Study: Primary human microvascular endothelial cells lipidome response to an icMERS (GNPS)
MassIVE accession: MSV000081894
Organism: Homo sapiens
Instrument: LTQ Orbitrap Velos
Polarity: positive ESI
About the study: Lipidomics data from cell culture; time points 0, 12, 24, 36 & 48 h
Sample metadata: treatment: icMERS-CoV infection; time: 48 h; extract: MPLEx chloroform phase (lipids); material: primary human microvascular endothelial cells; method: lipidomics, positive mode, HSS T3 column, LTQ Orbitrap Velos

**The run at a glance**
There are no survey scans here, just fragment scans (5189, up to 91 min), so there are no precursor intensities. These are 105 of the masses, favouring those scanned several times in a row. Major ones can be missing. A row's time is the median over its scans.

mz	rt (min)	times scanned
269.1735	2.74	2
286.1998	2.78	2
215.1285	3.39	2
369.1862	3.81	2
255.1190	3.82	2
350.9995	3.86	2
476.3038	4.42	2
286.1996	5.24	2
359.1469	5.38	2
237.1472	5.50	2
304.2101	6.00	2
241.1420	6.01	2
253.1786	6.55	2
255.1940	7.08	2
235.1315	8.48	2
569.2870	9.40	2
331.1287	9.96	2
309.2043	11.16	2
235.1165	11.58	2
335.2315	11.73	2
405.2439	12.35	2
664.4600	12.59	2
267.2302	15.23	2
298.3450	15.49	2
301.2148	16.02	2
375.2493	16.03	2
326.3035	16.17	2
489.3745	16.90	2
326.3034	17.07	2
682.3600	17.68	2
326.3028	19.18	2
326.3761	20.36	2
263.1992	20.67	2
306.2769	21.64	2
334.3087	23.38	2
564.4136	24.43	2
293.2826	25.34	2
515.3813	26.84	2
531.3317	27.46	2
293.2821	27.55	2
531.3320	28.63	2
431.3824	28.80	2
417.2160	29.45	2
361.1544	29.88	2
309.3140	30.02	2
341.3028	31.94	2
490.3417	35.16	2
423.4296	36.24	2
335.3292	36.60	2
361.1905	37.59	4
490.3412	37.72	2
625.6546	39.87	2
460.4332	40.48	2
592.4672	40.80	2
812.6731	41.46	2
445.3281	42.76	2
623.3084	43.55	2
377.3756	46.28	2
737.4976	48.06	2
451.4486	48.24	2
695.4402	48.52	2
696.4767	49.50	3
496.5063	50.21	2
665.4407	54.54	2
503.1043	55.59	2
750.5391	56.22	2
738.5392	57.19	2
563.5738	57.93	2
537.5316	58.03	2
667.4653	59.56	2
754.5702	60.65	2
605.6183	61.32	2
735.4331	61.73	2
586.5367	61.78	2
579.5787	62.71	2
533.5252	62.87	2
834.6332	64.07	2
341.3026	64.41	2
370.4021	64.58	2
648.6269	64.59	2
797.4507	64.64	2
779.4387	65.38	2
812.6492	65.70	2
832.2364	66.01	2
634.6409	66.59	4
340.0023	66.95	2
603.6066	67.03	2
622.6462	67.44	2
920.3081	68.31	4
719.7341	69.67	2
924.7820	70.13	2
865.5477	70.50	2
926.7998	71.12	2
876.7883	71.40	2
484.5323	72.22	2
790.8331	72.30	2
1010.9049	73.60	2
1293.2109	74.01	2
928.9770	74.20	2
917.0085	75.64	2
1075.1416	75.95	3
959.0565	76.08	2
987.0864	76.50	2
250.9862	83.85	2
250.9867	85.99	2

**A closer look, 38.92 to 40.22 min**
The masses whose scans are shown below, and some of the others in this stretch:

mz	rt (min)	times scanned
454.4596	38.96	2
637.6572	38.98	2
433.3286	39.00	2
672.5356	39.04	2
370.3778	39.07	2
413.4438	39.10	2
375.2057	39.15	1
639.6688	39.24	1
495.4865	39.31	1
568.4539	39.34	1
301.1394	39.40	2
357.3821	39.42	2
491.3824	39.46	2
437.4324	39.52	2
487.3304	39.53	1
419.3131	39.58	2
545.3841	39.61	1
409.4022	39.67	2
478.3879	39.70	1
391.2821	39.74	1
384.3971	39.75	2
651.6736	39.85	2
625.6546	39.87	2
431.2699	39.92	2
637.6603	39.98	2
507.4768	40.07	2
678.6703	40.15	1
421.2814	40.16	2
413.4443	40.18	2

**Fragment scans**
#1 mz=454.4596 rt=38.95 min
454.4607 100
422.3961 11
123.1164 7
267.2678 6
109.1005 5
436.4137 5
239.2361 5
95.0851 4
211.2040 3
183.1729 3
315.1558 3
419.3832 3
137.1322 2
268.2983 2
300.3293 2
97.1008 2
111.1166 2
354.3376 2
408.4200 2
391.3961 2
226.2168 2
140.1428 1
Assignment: Ion formula probably C29H60NO2+. This scan alone may not settle the call. Confidence 0.84.
Peaks:
- 454.4607: precursor
- 408.4200: C27H54NO+ (C2H6O lost)
- 268.2983: C18H38N+ (C11H22O2 lost)
- 267.2678: C18H35O+ (C11H25NO lost)
- 239.2361: C16H31O+
- 211.2040: C14H27O+
- 183.1729: C12H23O+
- 140.1428: C9H18N+
- 137.1322: C10H17+
- 123.1164: C9H15+
- 111.1166: C8H15+
- 109.1005: C8H13+
- 97.1008: C7H13+
- 95.0851: C7H11+

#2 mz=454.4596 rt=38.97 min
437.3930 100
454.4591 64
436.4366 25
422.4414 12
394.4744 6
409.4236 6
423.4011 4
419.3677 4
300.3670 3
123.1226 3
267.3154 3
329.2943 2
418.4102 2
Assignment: Ion formula probably C29H60NO2+. This scan alone may not settle the call. Some main peaks are unassigned, so the spectrum may be mixed.

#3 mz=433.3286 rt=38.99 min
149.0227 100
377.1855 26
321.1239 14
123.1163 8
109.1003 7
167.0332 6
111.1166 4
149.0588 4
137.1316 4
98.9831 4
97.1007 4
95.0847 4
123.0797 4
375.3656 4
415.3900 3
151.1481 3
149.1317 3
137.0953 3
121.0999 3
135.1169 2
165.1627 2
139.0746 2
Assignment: Likely formula C27H44O4 ([M+H]+, ion C27H45O4+). Confidence 0.80.
Peaks:
- 167.0332: C8H7O4+
- 149.0588: C9H9O2+
- 149.0227: C8H5O3+
- 123.1163: C9H15+
- 111.1166: C8H15+
- 109.1003: C8H13+

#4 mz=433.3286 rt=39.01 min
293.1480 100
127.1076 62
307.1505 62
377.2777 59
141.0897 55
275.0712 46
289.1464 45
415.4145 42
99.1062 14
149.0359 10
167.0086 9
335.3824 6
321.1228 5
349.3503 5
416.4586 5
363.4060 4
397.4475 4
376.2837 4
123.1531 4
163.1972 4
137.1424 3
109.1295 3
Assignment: Ion formula probably C27H45O4+. Some main peaks are unassigned, so the spectrum may be mixed.

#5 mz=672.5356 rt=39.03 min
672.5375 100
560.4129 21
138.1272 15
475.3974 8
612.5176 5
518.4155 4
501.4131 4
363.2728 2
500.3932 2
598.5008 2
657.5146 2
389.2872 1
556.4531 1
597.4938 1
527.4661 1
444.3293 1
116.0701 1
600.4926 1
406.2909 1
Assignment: Ion formula probably C38H74NO8+. This scan alone may not settle the call. Confidence 0.74.
Peaks:
- 672.5375: precursor
- 612.5176: C36H70NO6+ (C2H4O2 lost)
- 598.5008: C35H68NO6+ (C3H6O2 lost)
- 560.4129: C30H58NO8+ (C8H16 lost)
- 556.4531: C32H62NO6+ (C6H12O2 lost)
- 527.4661: C32H63O5+ (C6H11NO3 lost)
- 501.4131: C29H57O6+ (C9H17NO2 lost)
- 500.3932: C28H54NO6+ (C10H20O2 lost)
- 475.3974: C27H55O6+ (C11H19NO2 lost)
- 444.3293: C24H46NO6+
- 389.2872: C21H41O6+
- 363.2728: C19H39O6+
- 138.1272: C9H16N+
- 116.0701: C5H10NO2+

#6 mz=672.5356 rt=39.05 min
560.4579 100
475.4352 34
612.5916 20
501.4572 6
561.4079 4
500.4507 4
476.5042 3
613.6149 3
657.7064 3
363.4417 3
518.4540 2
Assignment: Ion formula probably C38H74NO8+. This scan alone may not settle the call. Some main peaks are unassigned, so the spectrum may be mixed.

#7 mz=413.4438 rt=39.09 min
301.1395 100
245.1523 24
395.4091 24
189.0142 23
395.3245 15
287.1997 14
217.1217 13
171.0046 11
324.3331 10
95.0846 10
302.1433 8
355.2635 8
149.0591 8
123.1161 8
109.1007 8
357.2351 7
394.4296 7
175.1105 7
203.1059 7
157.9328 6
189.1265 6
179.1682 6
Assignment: Small ions: 123.1161 C9H15+, 109.1007 C8H13+, 95.0846 C7H11+.

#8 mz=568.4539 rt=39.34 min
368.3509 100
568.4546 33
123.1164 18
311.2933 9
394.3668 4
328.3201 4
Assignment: Ion formula probably C33H62NO6+. Confidence 0.85.
Peaks:
- 568.4546: precursor
- 394.3668: C25H48NO2+ (C8H14O4 lost)
- 368.3509: C23H46NO2+
- 311.2933: C20H39O2+
- 123.1164: C9H15+

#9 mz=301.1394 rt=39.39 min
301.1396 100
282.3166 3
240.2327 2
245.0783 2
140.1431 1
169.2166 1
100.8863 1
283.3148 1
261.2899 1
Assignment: Composition C16H22NaO4+; not identified further. This scan alone may not settle the call.

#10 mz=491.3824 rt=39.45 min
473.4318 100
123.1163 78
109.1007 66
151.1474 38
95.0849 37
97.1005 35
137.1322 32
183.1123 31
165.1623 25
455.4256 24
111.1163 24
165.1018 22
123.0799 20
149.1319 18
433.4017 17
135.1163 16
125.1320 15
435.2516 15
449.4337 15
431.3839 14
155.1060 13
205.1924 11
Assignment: Small ions: 165.1623 C12H21+, 165.1018 C9H13N2O+, 155.1060 C9H15O2+, 151.1474 C11H19+, 149.1319 C11H17+, 137.1322 C10H17+, 135.1163 C10H15+, 125.1320 C9H17+, 123.1163 C9H15+, 123.0799 C8H11O+, 111.1163 C8H15+, 109.1007 C8H13+, 97.1005 C7H13+, 95.0849 C7H11+.

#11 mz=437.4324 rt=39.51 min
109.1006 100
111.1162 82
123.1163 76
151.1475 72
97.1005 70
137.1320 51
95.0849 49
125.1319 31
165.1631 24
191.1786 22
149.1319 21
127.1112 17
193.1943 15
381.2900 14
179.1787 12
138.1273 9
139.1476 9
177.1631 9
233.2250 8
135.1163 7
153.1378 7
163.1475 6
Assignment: Composition C29H57O2+; not identified further. Confidence 0.96.
Peaks:
- 233.2250: C17H29+
- 193.1943: C14H25+
- 191.1786: C14H23+
- 179.1787: C13H23+
- 177.1631: C13H21+
- 165.1631: C12H21+
- 163.1475: C12H19+
- 151.1475: C11H19+
- 149.1319: C11H17+
- 139.1476: C10H19+
- 137.1320: C10H17+
- 135.1163: C10H15+
- 127.1112: C8H15O+
- 125.1319: C9H17+
- 123.1163: C9H15+
- 111.1162: C8H15+
- 109.1006: C8H13+
- 97.1005: C7H13+
- 95.0849: C7H11+

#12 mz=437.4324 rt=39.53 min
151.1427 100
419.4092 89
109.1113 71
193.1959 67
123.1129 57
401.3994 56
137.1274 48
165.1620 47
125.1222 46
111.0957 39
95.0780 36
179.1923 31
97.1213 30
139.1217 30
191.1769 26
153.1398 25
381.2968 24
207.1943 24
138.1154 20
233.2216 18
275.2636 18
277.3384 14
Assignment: Composition C29H57O2+; not identified further. This scan alone may not settle the call. Some main peaks are unassigned, so the spectrum may be mixed.

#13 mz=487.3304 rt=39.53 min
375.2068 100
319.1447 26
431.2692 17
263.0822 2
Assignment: Likely formula C30H47O3P ([M+H]+, ion C30H48O3P+). Confidence 0.98.
Ranked candidates for C30H47O3P [M+H]+:
- CCP(=O)(Oc1ccc(C(C)(C)C)cc1C(C)(C)C)Oc1ccc(C(C)(C)C)cc1C(C)(C)C (in silico) (8%)
- bis(2,4-ditert-butyl-6-methylphenyl) hydrogen phosphite, Cc1cc(C(C)(C)C)cc(C(C)(C)C)c1OP(O)Oc1c(C)cc(C(C)(C)C)cc1C(C)(C)C (6%)
- bis(2,4-ditert-butylphenyl) ethyl phosphite, CCOP(Oc1ccc(C(C)(C)C)cc1C(C)(C)C)Oc1ccc(C(C)(C)C)cc1C(C)(C)C (4%)
- bis(2,6-ditert-butyl-4-methylphenyl) hydrogen phosphite, Cc1cc(C(C)(C)C)c(OP(O)Oc2c(C(C)(C)C)cc(C)cc2C(C)(C)C)c(C(C)(C)C)c1 (4%)
- other (78%)
Peaks:
- 431.2692: C26H40O3P+ (C4H8 lost)
- 375.2068: C22H32O3P+ (C8H16 lost)
- 319.1447: C18H24O3P+ (C12H24 lost)

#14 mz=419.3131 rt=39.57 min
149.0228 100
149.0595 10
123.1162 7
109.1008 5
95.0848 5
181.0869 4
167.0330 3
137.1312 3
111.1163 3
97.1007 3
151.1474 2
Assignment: Likely formula C26H42O4 ([M+H]+, ion C26H43O4+). Confidence 0.97.
Ranked candidates for C26H42O4 [M+H]+:
- Diisononyl phthalate, CC(C)CCCCCCOC(=O)c1ccccc1C(=O)OCCCCCCC(C)C (24%)
- 2-(16-methylheptadecoxycarbonyl)benzoic acid, CC(C)CCCCCCCCCCCCCCCOC(=O)c1ccccc1C(=O)O (7%)
- 2-octadecoxycarbonylbenzoic acid, CCCCCCCCCCCCCCCCCCOC(=O)c1ccccc1C(=O)O (6%)
- Octyl decyl phthalate, CCCCCCCCCCOC(=O)c1ccccc1C(=O)OCCCCCCCC (4%)
- bis(2,3-dimethylheptan-2-yl) benzene-1,2-dicarboxylate, CCCCC(C)C(C)(C)OC(=O)c1ccccc1C(=O)OC(C)(C)C(C)CCCC (3%)
- other (56%)
Peaks:
- 149.0595: C9H9O2+
- 149.0228: C8H5O3+
- 123.1162: C9H15+
- 109.1008: C8H13+
- 95.0848: C7H11+

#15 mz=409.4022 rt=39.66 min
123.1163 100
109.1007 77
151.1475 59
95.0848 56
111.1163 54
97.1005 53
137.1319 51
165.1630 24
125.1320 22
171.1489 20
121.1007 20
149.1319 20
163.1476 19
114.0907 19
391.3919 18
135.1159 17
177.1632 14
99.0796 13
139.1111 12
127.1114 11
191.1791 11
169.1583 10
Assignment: Likely formula C27H52O2 ([M+H]+, ion C27H53O2+). Confidence 0.94.
Peaks:
- 391.3919: C27H51O+ (H2O lost)
- 191.1791: C14H23+
- 177.1632: C13H21+
- 169.1583: C11H21O+
- 165.1630: C12H21+
- 163.1476: C12H19+
- 151.1475: C11H19+
- 149.1319: C11H17+
- 139.1111: C9H15O+
- 137.1319: C10H17+
- 135.1159: C10H15+
- 127.1114: C8H15O+
- 125.1320: C9H17+
- 123.1163: C9H15+
- 121.1007: C9H13+
- 111.1163: C8H15+
- 109.1007: C8H13+
- 99.0796: C6H11O+
- 97.1005: C7H13+
- 95.0848: C7H11+

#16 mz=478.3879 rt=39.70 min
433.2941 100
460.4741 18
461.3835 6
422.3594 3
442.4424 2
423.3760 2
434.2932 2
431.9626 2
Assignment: Ion formula probably C29H52NO4+. This scan alone may not settle the call. Some main peaks are unassigned, so the spectrum may be mixed.

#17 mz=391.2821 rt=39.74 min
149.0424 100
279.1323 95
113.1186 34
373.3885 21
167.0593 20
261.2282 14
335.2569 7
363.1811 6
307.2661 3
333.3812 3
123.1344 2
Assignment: Ion formula probably C24H39O4+. This scan alone may not settle the call. Some main peaks are unassigned, so the spectrum may be mixed.

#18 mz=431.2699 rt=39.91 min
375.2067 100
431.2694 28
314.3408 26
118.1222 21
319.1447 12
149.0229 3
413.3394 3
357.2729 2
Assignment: Mass differences fit C4H8 to 375.2067. Small ions: 118.1222 C6H16NO+.

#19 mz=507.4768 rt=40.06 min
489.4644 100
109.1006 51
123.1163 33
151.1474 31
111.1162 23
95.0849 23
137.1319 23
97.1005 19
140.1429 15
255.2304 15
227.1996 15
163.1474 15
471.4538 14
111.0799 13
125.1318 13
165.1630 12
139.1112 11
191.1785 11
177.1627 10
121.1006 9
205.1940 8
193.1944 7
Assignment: Small ions: 165.1630 C12H21+, 163.1474 C12H19+, 151.1474 C11H19+, 140.1429 C9H18N+, 139.1112 C9H15O+, 137.1319 C10H17+, 125.1318 C9H17+, 123.1163 C9H15+, 121.1006 C9H13+, 111.1162 C8H15+, 111.0799 C7H11O+, 109.1006 C8H13+, 97.1005 C7H13+, 95.0849 C7H11+.

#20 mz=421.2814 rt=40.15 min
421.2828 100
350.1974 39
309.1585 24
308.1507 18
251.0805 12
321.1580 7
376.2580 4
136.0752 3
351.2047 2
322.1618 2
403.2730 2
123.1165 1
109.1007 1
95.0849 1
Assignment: Likely formula C27H36N2O2 ([M+H]+, ion C27H37N2O2+). Confidence 0.81.
Ranked candidates for C27H36N2O2 [M+H]+:
- CCCCCCCCNc1ccc(NCCCCC)c2c1C(=O)c1ccccc1C2=O (in silico) (16%)
- CCCCC(CC)CNc1ccc(NCCC(C)C)c2c1C(=O)c1ccccc1C2=O (12%)
- other (72%)
Peaks:
- 421.2828: precursor
- 403.2730: C27H35N2O+ (H2O lost)
- 351.2047: C22H27N2O2+ (C5H10 lost)
- 350.1974: C22H26N2O2+•
- 321.1580: C20H21N2O2+ (C7H16 lost)
- 309.1585: C19H21N2O2+ (C8H16 lost)
- 308.1507: C19H20N2O2+•
- 251.0805: C15H11N2O2+ (C12H26 lost)
- 136.0752: C8H10NO+

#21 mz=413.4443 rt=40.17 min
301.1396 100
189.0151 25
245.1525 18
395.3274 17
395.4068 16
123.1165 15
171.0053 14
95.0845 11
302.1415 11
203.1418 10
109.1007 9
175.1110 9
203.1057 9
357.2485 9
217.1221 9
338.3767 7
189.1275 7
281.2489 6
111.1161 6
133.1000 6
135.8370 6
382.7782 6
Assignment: Small ions: 133.1000 C10H13+, 123.1165 C9H15+, 111.1161 C8H15+, 109.1007 C8H13+, 95.0845 C7H11+.

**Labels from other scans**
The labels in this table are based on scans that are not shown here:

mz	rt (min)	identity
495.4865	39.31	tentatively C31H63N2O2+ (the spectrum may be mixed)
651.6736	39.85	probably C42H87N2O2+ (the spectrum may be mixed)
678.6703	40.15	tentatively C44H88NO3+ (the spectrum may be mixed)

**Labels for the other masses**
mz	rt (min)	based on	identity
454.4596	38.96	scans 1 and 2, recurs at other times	tentatively C29H60NO2+ (perhaps background, or a peak's tail)
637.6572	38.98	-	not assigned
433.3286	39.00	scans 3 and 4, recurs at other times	probably C27H44O4 [M+H]+ (perhaps background, or a peak's tail)
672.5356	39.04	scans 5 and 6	tentatively C38H74NO8+
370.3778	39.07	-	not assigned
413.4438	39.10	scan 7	not assigned
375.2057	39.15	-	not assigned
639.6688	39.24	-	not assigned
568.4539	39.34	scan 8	tentatively C33H62NO6+
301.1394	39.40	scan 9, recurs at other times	probably C16H22NaO4+ (perhaps background, or a peak's tail)
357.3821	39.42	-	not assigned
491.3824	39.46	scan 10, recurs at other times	not assigned (perhaps background, or a peak's tail)
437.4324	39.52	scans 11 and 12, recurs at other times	C29H57O2+ (perhaps background, or a peak's tail)
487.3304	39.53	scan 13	probably C30H47O3P [M+H]+
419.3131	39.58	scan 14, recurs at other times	probably C26H42O4 [M+H]+ (perhaps background, or a peak's tail)
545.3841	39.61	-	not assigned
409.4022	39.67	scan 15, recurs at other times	probably C27H52O2 [M+H]+ (perhaps background, or a peak's tail)
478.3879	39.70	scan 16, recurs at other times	tentatively C29H52NO4+ (the spectrum may be mixed) (perhaps background, or a peak's tail)
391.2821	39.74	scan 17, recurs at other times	tentatively C24H39O4+ (the spectrum may be mixed) (perhaps background, or a peak's tail)
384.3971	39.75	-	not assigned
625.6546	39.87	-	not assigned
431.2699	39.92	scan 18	not assigned
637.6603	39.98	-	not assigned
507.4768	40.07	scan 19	not assigned
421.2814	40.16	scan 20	probably C27H36N2O2 [M+H]+
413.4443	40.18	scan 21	not assigned